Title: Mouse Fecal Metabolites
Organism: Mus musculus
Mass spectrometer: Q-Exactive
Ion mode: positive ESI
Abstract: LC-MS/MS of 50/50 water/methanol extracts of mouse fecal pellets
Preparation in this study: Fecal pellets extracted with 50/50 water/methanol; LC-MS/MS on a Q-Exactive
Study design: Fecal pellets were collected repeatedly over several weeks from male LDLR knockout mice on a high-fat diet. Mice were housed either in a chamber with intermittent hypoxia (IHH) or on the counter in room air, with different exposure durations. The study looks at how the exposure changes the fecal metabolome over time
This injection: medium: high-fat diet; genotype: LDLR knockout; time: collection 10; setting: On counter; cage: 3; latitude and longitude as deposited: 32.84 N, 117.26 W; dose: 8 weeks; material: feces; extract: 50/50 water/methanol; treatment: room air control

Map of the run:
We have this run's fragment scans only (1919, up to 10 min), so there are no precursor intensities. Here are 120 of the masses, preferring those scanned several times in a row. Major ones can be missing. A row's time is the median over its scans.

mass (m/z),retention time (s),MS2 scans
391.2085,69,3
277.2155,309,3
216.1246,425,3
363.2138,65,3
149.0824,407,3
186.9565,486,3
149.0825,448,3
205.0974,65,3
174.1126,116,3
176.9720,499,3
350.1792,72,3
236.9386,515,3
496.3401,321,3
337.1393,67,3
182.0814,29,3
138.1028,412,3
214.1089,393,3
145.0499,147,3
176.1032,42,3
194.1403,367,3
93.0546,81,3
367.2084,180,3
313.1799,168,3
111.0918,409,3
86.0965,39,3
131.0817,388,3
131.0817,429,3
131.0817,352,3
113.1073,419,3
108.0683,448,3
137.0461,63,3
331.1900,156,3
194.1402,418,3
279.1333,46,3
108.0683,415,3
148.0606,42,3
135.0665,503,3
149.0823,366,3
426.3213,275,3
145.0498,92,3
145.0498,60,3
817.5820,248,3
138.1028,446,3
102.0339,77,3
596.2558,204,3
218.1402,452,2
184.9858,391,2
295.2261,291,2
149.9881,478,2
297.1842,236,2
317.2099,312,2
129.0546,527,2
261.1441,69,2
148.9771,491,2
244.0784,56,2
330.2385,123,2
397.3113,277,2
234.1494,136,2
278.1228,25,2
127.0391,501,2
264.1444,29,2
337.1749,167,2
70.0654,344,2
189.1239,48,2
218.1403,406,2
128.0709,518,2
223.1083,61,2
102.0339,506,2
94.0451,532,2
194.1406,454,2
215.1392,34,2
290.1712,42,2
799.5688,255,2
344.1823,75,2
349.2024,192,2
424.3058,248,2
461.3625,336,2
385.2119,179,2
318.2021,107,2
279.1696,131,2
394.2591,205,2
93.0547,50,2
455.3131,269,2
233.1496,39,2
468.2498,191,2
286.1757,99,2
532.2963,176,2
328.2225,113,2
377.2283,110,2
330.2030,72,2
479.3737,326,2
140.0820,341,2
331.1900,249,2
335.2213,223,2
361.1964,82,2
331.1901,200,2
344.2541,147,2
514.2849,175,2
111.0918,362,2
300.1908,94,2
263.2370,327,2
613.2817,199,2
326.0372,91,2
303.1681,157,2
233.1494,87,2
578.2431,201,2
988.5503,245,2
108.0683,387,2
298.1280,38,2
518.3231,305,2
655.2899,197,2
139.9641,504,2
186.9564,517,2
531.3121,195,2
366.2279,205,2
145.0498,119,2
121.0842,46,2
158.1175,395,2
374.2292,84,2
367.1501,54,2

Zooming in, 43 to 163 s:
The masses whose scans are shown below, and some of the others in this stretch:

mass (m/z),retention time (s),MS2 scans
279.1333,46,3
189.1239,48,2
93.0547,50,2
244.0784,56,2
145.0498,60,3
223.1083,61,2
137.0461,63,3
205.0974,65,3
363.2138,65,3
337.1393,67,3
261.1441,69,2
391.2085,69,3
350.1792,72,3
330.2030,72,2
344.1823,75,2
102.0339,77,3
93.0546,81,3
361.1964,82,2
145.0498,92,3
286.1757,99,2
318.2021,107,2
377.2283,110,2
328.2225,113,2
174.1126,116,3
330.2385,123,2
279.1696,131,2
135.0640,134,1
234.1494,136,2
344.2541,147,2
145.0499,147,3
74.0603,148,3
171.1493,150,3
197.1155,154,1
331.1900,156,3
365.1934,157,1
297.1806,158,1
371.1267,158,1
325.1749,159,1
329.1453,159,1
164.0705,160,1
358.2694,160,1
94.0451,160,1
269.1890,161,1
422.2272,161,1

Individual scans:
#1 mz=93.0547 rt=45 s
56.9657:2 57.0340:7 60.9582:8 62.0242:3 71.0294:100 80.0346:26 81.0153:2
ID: The ion is C3H9O3+. Some main peaks are unassigned, so the spectrum may be mixed.

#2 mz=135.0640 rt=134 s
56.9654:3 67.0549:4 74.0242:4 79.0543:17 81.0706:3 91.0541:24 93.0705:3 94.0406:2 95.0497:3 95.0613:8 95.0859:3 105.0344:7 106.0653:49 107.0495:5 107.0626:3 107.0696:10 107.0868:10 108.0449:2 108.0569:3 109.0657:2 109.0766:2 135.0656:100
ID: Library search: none. No confident formula. By mass alone: 74.0242 C2H4NO2+.

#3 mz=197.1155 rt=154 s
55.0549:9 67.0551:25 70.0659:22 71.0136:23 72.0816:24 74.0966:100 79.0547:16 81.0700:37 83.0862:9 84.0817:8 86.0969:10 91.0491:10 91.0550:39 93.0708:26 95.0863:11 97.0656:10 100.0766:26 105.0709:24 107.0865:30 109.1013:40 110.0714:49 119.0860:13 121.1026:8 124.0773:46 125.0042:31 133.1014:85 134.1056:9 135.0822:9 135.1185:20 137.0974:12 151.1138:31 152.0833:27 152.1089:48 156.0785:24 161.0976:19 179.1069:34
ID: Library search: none. No confident formula. By mass alone: 133.1014 C10H13+, 109.1013 C8H13+, 86.0969 C5H12N+, 83.0862 C6H11+, 81.0700 C6H9+, 74.0966 C4H12N+, 72.0816 C4H10N+, 55.0549 C4H7+.

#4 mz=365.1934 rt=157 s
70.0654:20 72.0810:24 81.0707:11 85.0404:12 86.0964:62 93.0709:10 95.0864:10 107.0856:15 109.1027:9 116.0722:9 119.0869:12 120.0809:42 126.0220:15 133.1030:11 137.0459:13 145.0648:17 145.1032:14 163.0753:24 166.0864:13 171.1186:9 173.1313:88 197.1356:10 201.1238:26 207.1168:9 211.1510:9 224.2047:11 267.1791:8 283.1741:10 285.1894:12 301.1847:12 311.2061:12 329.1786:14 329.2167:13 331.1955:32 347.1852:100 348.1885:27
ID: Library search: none. No confident formula. Losses from the precursor: HCl to 329.2167. By mass alone: 120.0809 C8H10N+, 107.0856 C8H11+, 95.0864 C7H11+, 93.0709 C7H9+, 86.0964 C5H12N+, 85.0404 C3H5N2O+, 81.0707 C6H9+, 72.0810 C4H10N+, 70.0654 C4H8N+.

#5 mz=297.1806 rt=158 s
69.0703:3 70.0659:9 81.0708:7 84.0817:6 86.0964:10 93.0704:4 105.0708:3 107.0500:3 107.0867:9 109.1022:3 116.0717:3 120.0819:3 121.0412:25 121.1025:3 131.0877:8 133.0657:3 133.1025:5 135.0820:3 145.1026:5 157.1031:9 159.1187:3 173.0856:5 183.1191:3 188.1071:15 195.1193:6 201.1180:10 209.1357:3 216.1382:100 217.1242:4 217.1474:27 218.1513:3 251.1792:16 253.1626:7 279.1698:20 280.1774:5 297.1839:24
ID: The ion is C15H25N2O4+. This scan alone may not settle the call. Estimated probability 0.94.
Fragment ions: 297.1839: C15H25N2O4+ precursor; 279.1698: C15H23N2O3+ (H2O lost); 217.1474: C14H19NO+•; 216.1382: C14H18NO+; 188.1071: C12H14NO+; 93.0704: C7H9+; 86.0964: C5H12N+; 84.0817: C5H10N+; 81.0708: C6H9+; 70.0659: C4H8N+

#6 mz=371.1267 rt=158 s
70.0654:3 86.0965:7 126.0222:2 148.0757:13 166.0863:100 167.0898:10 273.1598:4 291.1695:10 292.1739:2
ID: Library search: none. Candidate ion formulas, none certain: C16H23N2O6S+ 0.34. Losses from the precursor: SO3 to 291.1695. By mass alone: 86.0965 C5H12N+.

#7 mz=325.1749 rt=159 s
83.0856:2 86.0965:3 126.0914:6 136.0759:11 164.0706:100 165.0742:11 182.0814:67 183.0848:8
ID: Best ion formula, uncertain: C16H25N2O5+. The call may need more than this one scan. Estimated probability 0.57.
Fragment ions: 182.0814: C9H12NO3+; 164.0706: C9H10NO2+; 136.0759: C8H10NO+; 126.0914: C7H12NO+

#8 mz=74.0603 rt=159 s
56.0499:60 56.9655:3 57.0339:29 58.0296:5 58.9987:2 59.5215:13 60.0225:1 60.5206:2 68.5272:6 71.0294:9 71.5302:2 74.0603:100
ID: Likely formula C3H7NO ([M+H]+, ion C3H8NO+). Estimated probability 0.99.
Chance of each structure for C3H7NO [M+H]+: Aminoacetone, CC(=O)CN: 0.27; Propanamide, CCC(N)=O: 0.04; 3-Aminopropanal, NCCC=O: 0.03; none of these: 0.66
Fragment ions: 74.0603: C3H8NO+ precursor; 58.0296: C2H4NO+ (CH4 lost); 57.0339: C3H5O+ (NH3 lost); 56.0499: C3H6N+ (H2O lost)

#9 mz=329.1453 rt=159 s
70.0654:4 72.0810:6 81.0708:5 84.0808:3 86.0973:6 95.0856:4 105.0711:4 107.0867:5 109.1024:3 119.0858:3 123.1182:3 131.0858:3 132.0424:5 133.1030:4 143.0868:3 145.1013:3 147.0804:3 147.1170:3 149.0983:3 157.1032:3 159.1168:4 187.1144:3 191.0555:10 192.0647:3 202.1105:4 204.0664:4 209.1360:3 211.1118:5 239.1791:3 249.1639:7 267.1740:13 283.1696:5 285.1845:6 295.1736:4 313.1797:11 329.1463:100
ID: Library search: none. No confident formula. By mass alone: 159.1168 C12H15+, 147.1170 C11H15+, 145.1013 C11H13+, 131.0858 C10H11+, 119.0858 C9H11+, 95.0856 C7H11+, 86.0973 C5H12N+, 84.0808 C5H10N+, 81.0708 C6H9+, 72.0810 C4H10N+, 70.0654 C4H8N+.

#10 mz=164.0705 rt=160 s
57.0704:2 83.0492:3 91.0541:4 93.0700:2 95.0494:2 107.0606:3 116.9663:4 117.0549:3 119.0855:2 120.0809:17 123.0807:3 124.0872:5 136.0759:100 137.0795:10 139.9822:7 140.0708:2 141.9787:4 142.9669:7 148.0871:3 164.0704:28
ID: [M+H-H2O]+ of C9H11NO3; a weak lead is Tyrosine, NC(Cc1ccc(O)cc1)C(=O)O or something close to it. Estimated probability 0.57.
Chance of each structure for C9H11NO3 [M+H-H2O]+: Tyrosine, NC(Cc1ccc(O)cc1)C(=O)O: 0.07; 3-Hydroxyphenylalanine, NC(Cc1cccc(O)c1)C(=O)O: 0.03; none of these: 0.90
Fragment ions: 164.0704: C9H10NO2+ precursor; 136.0759: C8H10NO+ (CO lost); 120.0809: C8H10N+ (CO2 lost); 91.0541: C7H7+ (C2H3NO2 lost)

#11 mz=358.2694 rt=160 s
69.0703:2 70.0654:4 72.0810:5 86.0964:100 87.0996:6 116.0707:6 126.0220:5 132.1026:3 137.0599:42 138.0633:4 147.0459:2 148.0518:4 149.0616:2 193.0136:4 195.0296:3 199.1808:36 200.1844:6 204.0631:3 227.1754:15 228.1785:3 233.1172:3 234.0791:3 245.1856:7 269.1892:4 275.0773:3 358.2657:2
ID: Likely formula C18H35N3O4 ([M+H]+, ion C18H36N3O4+). Estimated probability 0.98.
Chance of each structure for C18H35N3O4 [M+H]+: Leu-leu-leu, CC(C)CC(N)C(=O)NC(CC(C)C)C(=O)NC(CC(C)C)C(=O)O: 0.12; Leu-Leu-Ile, CCC(C)C(NC(=O)C(CC(C)C)NC(=O)C(N)CC(C)C)C(=O)O: 0.05; Ile-Ile-Ile, CCC(C)C(N)C(=O)NC(C(=O)NC(C(=O)O)C(C)CC)C(C)CC: 0.04; Leu-Ile-Leu, CCC(C)C(NC(=O)C(N)CC(C)C)C(=O)NC(CC(C)C)C(=O)O: 0.04; Ile-Ile-Leu, CCC(C)C(N)C(=O)NC(C(=O)NC(CC(C)C)C(=O)O)C(C)CC: 0.03; none of these: 0.72
Fragment ions: 245.1856: C12H25N2O3+; 227.1754: C12H23N2O2+; 199.1808: C11H23N2O+; 137.0599: C8H9O2+; 116.0707: C5H10NO2+; 86.0964: C5H12N+; 72.0810: C4H10N+; 70.0654: C4H8N+

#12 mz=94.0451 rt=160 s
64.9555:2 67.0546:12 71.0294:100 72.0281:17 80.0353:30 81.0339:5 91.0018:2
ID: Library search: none. No confident formula.

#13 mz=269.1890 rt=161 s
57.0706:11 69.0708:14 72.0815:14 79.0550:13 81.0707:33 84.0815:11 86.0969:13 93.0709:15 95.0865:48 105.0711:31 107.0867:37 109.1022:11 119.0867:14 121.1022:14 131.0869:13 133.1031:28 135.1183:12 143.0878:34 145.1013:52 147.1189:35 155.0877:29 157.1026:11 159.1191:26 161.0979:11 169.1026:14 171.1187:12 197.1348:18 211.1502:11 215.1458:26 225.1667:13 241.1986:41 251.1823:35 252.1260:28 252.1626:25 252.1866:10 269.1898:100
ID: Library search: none. No confident formula. Losses from the precursor: NH3 to 252.1626. By mass alone: 145.1013 C11H13+, 121.1022 C9H13+, 119.0867 C9H11+, 109.1022 C8H13+, 95.0865 C7H11+, 93.0709 C7H9+, 81.0707 C6H9+, 79.0550 C6H7+, 69.0708 C5H9+, 57.0706 C4H9+.

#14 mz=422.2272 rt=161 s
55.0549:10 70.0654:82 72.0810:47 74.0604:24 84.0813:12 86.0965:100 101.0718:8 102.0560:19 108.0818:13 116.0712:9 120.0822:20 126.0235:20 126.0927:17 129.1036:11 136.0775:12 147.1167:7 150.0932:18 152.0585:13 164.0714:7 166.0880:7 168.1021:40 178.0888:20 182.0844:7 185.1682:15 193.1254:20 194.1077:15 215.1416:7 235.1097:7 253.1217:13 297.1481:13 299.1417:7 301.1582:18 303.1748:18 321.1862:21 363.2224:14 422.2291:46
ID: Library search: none. No confident formula. By mass alone: 147.1167 C11H15+, 116.0712 C5H10NO2+, 108.0818 C7H10N+, 102.0560 C4H8NO2+, 101.0718 C4H9N2O+, 86.0965 C5H12N+, 84.0813 C5H10N+, 74.0604 C3H8NO+, 72.0810 C4H10N+, 70.0654 C4H8N+, 55.0549 C4H7+.

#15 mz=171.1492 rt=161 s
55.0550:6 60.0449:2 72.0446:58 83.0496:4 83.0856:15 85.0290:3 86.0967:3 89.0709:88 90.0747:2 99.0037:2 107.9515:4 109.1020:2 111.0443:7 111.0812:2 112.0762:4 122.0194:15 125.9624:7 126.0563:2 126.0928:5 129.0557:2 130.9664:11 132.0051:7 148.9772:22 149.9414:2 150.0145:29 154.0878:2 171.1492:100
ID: [M+H]+ of C9H18N2O; best candidate, uncertain: 3-Cyclohexyl-1,1-dimethylurea, CN(C)C(=O)NC1CCCCC1. Estimated probability 0.61.
Chance of each structure for C9H18N2O [M+H]+: 3-Cyclohexyl-1,1-dimethylurea, CN(C)C(=O)NC1CCCCC1: 0.61; none of these: 0.39
Fragment ions: 171.1492: C9H19N2O+ precursor; 112.0762: C6H10NO+ (C3H9N lost); 89.0709: C3H9N2O+ (C6H10 lost); 83.0856: C6H11+ (C3H8N2O lost); 83.0496: C5H7O+ (C4H12N2 lost); 72.0446: C3H6NO+ (C6H13N lost); 55.0550: C4H7+

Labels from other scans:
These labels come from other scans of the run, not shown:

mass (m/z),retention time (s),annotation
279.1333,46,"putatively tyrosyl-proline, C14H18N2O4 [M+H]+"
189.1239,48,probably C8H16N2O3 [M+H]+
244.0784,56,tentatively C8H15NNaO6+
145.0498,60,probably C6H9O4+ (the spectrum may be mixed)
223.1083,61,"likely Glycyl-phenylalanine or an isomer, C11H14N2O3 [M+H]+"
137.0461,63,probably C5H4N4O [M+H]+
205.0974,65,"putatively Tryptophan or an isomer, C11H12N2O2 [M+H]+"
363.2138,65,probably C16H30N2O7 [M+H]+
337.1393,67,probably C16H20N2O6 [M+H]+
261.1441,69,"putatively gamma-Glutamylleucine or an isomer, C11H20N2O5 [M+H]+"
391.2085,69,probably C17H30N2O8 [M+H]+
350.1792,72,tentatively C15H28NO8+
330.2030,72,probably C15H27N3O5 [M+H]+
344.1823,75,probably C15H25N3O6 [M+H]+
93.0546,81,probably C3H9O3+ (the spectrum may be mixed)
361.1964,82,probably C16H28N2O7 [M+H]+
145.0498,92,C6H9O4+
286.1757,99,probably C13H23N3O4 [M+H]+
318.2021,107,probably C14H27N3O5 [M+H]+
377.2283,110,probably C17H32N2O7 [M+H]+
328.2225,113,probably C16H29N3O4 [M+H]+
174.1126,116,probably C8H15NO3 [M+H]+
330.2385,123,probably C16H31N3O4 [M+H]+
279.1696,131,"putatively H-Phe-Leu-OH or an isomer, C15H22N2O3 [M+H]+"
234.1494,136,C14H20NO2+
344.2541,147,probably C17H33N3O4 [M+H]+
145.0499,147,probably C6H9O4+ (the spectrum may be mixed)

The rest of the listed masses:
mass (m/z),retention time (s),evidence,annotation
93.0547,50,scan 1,probably C3H9O3+ (the spectrum may be mixed)
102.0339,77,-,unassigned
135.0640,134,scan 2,unassigned
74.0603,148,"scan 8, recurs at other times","probably C3H7NO [M+H]+ (perhaps background, or a peak's tail)"
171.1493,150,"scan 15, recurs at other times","tentatively 3-Cyclohexyl-1,1-dimethylurea, C9H18N2O [M+H]+ (perhaps background, or a peak's tail)"
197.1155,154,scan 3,unassigned
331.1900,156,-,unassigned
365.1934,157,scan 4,unassigned
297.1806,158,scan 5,probably C15H25N2O4+
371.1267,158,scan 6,unassigned
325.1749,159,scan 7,tentatively C16H25N2O5+
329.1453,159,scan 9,unassigned
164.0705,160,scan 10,"tentatively Tyrosine or an isomer, C9H11NO3 [M+H-H2O]+"
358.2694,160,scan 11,probably C18H35N3O4 [M+H]+
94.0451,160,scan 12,unassigned
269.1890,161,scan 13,unassigned
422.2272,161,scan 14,unassigned